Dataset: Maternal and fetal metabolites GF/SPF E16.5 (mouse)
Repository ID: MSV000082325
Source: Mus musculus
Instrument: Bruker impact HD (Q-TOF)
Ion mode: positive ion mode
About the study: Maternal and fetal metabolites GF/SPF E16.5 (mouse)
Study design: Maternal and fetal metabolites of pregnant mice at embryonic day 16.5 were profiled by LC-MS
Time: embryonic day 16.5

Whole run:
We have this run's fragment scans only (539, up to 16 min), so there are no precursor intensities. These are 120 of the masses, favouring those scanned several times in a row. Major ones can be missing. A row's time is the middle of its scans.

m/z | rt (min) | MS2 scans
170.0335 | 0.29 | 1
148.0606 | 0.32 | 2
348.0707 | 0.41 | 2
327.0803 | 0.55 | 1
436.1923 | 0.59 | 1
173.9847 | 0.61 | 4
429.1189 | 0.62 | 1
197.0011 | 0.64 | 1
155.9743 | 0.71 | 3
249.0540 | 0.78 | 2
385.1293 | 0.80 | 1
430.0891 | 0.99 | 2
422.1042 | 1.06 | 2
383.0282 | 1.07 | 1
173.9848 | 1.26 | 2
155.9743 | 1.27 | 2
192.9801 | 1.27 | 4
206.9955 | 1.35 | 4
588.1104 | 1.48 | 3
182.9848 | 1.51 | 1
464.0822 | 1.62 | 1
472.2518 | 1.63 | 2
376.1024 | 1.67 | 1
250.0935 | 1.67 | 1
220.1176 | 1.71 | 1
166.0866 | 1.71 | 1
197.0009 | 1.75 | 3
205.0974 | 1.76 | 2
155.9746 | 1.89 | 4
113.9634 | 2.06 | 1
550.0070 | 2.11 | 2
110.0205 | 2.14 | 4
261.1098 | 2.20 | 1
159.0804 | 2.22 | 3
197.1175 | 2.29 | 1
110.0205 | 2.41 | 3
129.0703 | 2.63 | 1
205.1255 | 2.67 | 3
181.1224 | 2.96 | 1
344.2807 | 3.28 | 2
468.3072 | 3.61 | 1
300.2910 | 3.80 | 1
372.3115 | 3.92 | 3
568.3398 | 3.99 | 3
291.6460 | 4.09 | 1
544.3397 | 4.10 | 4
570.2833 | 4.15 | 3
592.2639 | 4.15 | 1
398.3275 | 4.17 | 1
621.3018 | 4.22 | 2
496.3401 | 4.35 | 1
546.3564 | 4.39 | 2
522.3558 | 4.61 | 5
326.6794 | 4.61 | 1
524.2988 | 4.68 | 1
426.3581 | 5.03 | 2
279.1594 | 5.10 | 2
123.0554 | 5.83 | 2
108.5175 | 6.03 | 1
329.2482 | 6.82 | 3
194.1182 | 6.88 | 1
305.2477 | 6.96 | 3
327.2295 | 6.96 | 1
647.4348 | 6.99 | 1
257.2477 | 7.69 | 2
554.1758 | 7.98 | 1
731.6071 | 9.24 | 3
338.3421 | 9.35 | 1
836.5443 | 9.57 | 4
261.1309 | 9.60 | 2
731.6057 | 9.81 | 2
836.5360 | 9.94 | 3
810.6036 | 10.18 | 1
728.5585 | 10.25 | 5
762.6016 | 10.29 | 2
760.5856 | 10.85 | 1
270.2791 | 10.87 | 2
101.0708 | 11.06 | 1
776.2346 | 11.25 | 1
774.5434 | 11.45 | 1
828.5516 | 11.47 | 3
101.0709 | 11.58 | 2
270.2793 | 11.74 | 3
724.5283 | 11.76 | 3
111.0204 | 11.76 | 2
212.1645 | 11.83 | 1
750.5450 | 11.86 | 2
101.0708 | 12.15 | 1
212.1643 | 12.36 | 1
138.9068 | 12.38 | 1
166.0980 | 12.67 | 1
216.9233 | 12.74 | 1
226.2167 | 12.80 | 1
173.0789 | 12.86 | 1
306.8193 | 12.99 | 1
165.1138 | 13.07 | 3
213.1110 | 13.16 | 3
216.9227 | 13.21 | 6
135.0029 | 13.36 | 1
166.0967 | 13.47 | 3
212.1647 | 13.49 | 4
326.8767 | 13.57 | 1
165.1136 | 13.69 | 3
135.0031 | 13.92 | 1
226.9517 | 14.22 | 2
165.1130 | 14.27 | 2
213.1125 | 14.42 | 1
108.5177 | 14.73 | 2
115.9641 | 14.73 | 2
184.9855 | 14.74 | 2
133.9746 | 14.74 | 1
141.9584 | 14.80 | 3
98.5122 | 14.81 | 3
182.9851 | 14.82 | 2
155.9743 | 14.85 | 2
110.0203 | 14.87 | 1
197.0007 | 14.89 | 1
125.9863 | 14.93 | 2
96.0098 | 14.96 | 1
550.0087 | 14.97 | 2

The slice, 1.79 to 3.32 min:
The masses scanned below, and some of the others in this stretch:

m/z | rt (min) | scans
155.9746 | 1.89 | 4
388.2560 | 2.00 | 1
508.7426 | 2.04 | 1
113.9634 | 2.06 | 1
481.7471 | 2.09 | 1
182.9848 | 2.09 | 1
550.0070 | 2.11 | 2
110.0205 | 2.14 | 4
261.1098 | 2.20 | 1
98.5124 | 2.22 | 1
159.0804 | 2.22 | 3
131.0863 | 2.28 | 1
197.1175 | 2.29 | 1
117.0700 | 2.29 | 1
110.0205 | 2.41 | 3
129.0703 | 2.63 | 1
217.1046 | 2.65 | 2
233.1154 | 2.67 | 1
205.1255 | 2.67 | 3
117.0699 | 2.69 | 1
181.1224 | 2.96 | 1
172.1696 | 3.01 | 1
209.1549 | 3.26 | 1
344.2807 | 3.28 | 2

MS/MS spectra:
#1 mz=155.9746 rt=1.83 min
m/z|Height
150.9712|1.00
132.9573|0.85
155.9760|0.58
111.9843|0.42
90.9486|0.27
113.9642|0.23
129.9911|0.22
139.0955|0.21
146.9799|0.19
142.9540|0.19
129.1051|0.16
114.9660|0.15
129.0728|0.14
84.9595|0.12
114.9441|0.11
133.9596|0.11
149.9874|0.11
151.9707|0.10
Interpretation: Reads as inorganic or metal-containing ion. (p = 0.80)

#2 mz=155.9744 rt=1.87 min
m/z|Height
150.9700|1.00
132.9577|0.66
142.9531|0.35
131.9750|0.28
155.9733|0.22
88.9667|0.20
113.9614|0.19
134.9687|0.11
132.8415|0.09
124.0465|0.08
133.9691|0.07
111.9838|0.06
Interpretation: Reads as inorganic or metal-containing ion. (p = 0.80)

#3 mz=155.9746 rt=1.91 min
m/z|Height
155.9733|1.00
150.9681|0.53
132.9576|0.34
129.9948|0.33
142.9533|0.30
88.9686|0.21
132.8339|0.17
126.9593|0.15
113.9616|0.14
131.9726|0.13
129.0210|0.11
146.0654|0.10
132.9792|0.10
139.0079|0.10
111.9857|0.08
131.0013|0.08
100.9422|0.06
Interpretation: Reads as inorganic or metal-containing ion. (p = 0.80)

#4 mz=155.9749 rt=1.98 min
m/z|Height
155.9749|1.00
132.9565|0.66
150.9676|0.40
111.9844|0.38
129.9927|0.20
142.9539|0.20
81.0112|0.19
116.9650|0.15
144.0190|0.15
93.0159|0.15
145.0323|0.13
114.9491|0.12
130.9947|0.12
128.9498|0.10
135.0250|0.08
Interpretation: Reads as inorganic or metal-containing ion. (p = 0.80)

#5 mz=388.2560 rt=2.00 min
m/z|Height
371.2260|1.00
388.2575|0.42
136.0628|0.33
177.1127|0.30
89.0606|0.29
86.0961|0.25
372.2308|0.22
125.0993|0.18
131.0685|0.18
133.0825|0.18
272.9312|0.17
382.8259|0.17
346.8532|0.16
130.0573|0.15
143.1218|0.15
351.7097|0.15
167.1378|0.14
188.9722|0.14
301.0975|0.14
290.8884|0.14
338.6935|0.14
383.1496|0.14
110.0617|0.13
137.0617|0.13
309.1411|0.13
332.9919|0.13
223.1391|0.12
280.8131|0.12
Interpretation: Best ion formula, uncertain: C16H38NO9+. This spectrum alone may not be enough to confirm it. Much of the strong signal is not assigned to this ion.

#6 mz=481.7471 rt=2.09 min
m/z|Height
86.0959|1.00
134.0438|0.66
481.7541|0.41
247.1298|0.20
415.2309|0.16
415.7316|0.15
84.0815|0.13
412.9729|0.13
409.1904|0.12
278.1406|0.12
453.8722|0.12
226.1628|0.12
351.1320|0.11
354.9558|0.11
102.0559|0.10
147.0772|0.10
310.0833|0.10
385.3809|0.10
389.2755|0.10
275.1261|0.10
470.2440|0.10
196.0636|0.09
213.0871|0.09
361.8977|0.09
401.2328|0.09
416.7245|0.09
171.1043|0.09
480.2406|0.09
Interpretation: Fragments with one fitting formula: 86.0959 C5H12N+, 84.0815 C5H10N+. Commonly read as 86.0959 (leucine or isoleucine immonium), though other structures fit.

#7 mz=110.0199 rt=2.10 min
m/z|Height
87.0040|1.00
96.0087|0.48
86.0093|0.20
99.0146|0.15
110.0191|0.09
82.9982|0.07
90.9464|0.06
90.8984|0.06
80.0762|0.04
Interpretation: Reads as inorganic or metal-containing ion. This scan alone may not settle the call. (p = 0.79)

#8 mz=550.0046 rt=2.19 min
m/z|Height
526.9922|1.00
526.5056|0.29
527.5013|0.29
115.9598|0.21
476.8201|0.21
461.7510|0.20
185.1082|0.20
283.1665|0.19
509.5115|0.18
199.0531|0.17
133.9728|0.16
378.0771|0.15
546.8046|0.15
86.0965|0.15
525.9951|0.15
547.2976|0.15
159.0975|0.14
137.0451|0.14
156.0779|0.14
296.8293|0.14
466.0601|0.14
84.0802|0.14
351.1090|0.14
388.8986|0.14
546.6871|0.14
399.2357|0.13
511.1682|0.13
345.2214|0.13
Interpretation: Fragments with one fitting formula: 86.0965 C5H12N+, 84.0802 C5H10N+.

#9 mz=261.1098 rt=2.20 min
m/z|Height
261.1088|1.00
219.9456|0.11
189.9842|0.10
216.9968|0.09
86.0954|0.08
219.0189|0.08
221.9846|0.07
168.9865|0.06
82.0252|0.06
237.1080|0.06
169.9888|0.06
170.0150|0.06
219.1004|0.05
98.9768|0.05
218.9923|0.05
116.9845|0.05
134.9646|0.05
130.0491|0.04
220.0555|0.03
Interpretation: Fragments with one fitting formula: 86.0954 C5H12N+. Commonly read as 86.0954 (leucine or isoleucine immonium), though other structures fit.

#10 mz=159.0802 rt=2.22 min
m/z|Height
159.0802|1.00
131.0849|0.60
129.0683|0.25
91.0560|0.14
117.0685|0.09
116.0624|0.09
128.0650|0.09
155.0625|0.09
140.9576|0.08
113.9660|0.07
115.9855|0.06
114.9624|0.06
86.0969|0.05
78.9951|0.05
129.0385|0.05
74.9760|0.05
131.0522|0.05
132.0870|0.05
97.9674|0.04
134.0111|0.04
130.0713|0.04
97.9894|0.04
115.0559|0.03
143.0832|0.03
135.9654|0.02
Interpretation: Likely formula C11H10O ([M+H]+, ion C11H11O+). This scan alone may not settle the call. (p = 0.77).
Ranked candidates for C11H10O [M+H]+:
- 2-naphthalenemethanol, OCc1ccc2ccccc2c1 (0.18)
- not listed (0.82)
Peaks:
- m/z 116.0624 C9H8+•
- m/z 117.0685 C9H9+ (loss of C2H2O)
- m/z 129.0683 C10H9+ (loss of CH2O)
- m/z 131.0849 C10H11+ (loss of CO)
- m/z 159.0802 C11H11O+ precursor

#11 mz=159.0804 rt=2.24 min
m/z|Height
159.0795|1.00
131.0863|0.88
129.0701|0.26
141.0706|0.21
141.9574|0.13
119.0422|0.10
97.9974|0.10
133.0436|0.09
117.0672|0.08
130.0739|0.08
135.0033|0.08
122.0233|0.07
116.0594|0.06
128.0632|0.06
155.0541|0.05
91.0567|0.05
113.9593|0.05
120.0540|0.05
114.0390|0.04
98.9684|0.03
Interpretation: Likely formula C11H10O ([M+H]+, ion C11H11O+). (p = 0.90).
Ranked candidates for C11H10O [M+H]+:
- 2-naphthalenemethanol, OCc1ccc2ccccc2c1 (0.28)
- 2-methylidene-4-phenylbut-3-enal, C=C(C=O)C=Cc1ccccc1 (0.06)
- not listed (0.66)
Peaks:
- m/z 129.0701 C10H9+ (loss of CH2O)
- m/z 131.0863 C10H11+ (loss of CO)
- m/z 141.0706 C11H9+ (loss of H2O)
- m/z 159.0795 C11H11O+ precursor

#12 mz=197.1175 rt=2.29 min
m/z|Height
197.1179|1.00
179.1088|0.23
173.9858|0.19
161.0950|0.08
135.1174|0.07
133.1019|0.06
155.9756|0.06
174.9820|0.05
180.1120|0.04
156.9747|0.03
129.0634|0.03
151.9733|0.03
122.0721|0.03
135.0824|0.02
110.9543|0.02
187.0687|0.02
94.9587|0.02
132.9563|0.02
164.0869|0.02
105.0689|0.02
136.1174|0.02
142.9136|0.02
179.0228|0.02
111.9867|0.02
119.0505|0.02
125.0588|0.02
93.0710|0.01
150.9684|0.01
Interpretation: Composition C11H17O3+; not identified further. This scan alone may not settle the call.

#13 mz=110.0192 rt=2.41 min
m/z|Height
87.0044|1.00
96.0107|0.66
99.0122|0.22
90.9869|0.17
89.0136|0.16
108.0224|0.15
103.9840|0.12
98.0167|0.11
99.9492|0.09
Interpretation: Reads as inorganic or metal-containing ion. (p = 0.81)

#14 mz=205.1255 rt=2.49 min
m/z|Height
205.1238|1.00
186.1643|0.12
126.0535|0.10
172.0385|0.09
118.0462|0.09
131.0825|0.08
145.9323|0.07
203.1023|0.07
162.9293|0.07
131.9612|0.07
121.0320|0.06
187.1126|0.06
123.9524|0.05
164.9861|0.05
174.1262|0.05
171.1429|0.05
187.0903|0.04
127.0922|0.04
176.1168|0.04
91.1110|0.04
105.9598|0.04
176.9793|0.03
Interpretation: Best ion formula, uncertain: C10H21O2S+. This scan alone may not settle the call.

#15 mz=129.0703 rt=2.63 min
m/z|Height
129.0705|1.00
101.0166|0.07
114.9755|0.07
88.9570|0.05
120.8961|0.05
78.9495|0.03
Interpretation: Best ion formula, uncertain: C10H9+. Possibly formed in the source.

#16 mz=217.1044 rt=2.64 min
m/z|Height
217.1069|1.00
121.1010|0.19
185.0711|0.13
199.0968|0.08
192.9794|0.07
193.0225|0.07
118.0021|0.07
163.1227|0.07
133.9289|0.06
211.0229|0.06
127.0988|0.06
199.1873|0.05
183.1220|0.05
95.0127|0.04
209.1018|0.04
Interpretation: Not annotated.

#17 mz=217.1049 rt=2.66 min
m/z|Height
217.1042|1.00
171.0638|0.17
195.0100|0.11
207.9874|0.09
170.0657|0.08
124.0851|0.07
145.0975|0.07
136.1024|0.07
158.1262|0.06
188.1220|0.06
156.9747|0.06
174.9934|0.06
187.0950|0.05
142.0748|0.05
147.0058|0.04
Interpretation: Neutral losses: CH2O to 187.0950, C2H6O to 171.0638.

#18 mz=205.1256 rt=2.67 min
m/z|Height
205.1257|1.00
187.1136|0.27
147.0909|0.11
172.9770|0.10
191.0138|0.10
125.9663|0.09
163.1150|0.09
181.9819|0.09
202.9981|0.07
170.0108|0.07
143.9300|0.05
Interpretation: Best ion formula, uncertain: C10H21O2S+.

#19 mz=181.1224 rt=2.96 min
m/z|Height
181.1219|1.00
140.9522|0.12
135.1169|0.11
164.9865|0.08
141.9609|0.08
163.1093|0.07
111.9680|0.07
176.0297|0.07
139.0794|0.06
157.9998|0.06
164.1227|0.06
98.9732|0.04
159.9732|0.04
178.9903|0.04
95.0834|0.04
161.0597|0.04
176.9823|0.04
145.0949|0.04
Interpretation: Likely formula C11H16O2 ([M+H]+, ion C11H17O2+).

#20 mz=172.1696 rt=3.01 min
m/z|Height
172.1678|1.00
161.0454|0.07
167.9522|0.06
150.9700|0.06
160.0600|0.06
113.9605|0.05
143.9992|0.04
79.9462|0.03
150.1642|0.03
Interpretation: Best ion formula, uncertain: C10H22NO+.

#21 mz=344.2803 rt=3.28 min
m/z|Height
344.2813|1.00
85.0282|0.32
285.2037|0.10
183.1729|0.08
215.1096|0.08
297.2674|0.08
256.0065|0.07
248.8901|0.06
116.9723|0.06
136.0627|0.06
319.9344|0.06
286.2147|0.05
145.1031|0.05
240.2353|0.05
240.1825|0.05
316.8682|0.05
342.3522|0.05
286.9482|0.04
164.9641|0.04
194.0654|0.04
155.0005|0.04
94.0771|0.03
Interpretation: Composition C19H38NO4+; not identified further.

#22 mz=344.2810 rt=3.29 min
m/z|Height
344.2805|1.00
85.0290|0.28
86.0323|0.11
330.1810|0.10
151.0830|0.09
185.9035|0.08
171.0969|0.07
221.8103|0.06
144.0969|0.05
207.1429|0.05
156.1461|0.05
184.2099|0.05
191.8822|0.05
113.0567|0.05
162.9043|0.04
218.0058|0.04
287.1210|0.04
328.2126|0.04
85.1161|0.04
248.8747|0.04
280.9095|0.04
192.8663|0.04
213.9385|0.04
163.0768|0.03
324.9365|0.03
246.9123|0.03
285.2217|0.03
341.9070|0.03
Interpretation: Composition C19H38NO4+; not identified further. This scan alone may not settle the call.

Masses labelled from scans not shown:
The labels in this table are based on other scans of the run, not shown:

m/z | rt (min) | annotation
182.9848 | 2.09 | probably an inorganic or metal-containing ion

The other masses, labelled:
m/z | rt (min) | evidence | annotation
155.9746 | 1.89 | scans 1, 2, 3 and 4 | probably an inorganic or metal-containing ion
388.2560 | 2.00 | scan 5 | tentatively C16H38NO9+ (the spectrum may be mixed)
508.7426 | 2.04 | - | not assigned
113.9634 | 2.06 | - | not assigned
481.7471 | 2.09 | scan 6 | not assigned
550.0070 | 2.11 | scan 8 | not assigned
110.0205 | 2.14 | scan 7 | probably an inorganic or metal-containing ion
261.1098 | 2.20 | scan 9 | not assigned
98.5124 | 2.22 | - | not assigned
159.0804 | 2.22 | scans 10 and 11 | probably C11H10O [M+H]+
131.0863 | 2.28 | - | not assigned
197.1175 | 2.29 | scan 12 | probably C11H17O3+
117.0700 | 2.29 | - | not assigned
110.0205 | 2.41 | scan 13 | probably an inorganic or metal-containing ion
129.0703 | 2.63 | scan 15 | tentatively C10H9+
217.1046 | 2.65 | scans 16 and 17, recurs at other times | not assigned (perhaps background, or a peak's tail)
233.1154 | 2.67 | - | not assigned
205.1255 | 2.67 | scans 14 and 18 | tentatively C10H21O2S+
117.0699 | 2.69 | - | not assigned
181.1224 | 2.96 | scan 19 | probably C11H16O2 [M+H]+
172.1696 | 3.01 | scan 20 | tentatively C10H22NO+
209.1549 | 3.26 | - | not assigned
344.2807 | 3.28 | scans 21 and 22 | probably C19H38NO4+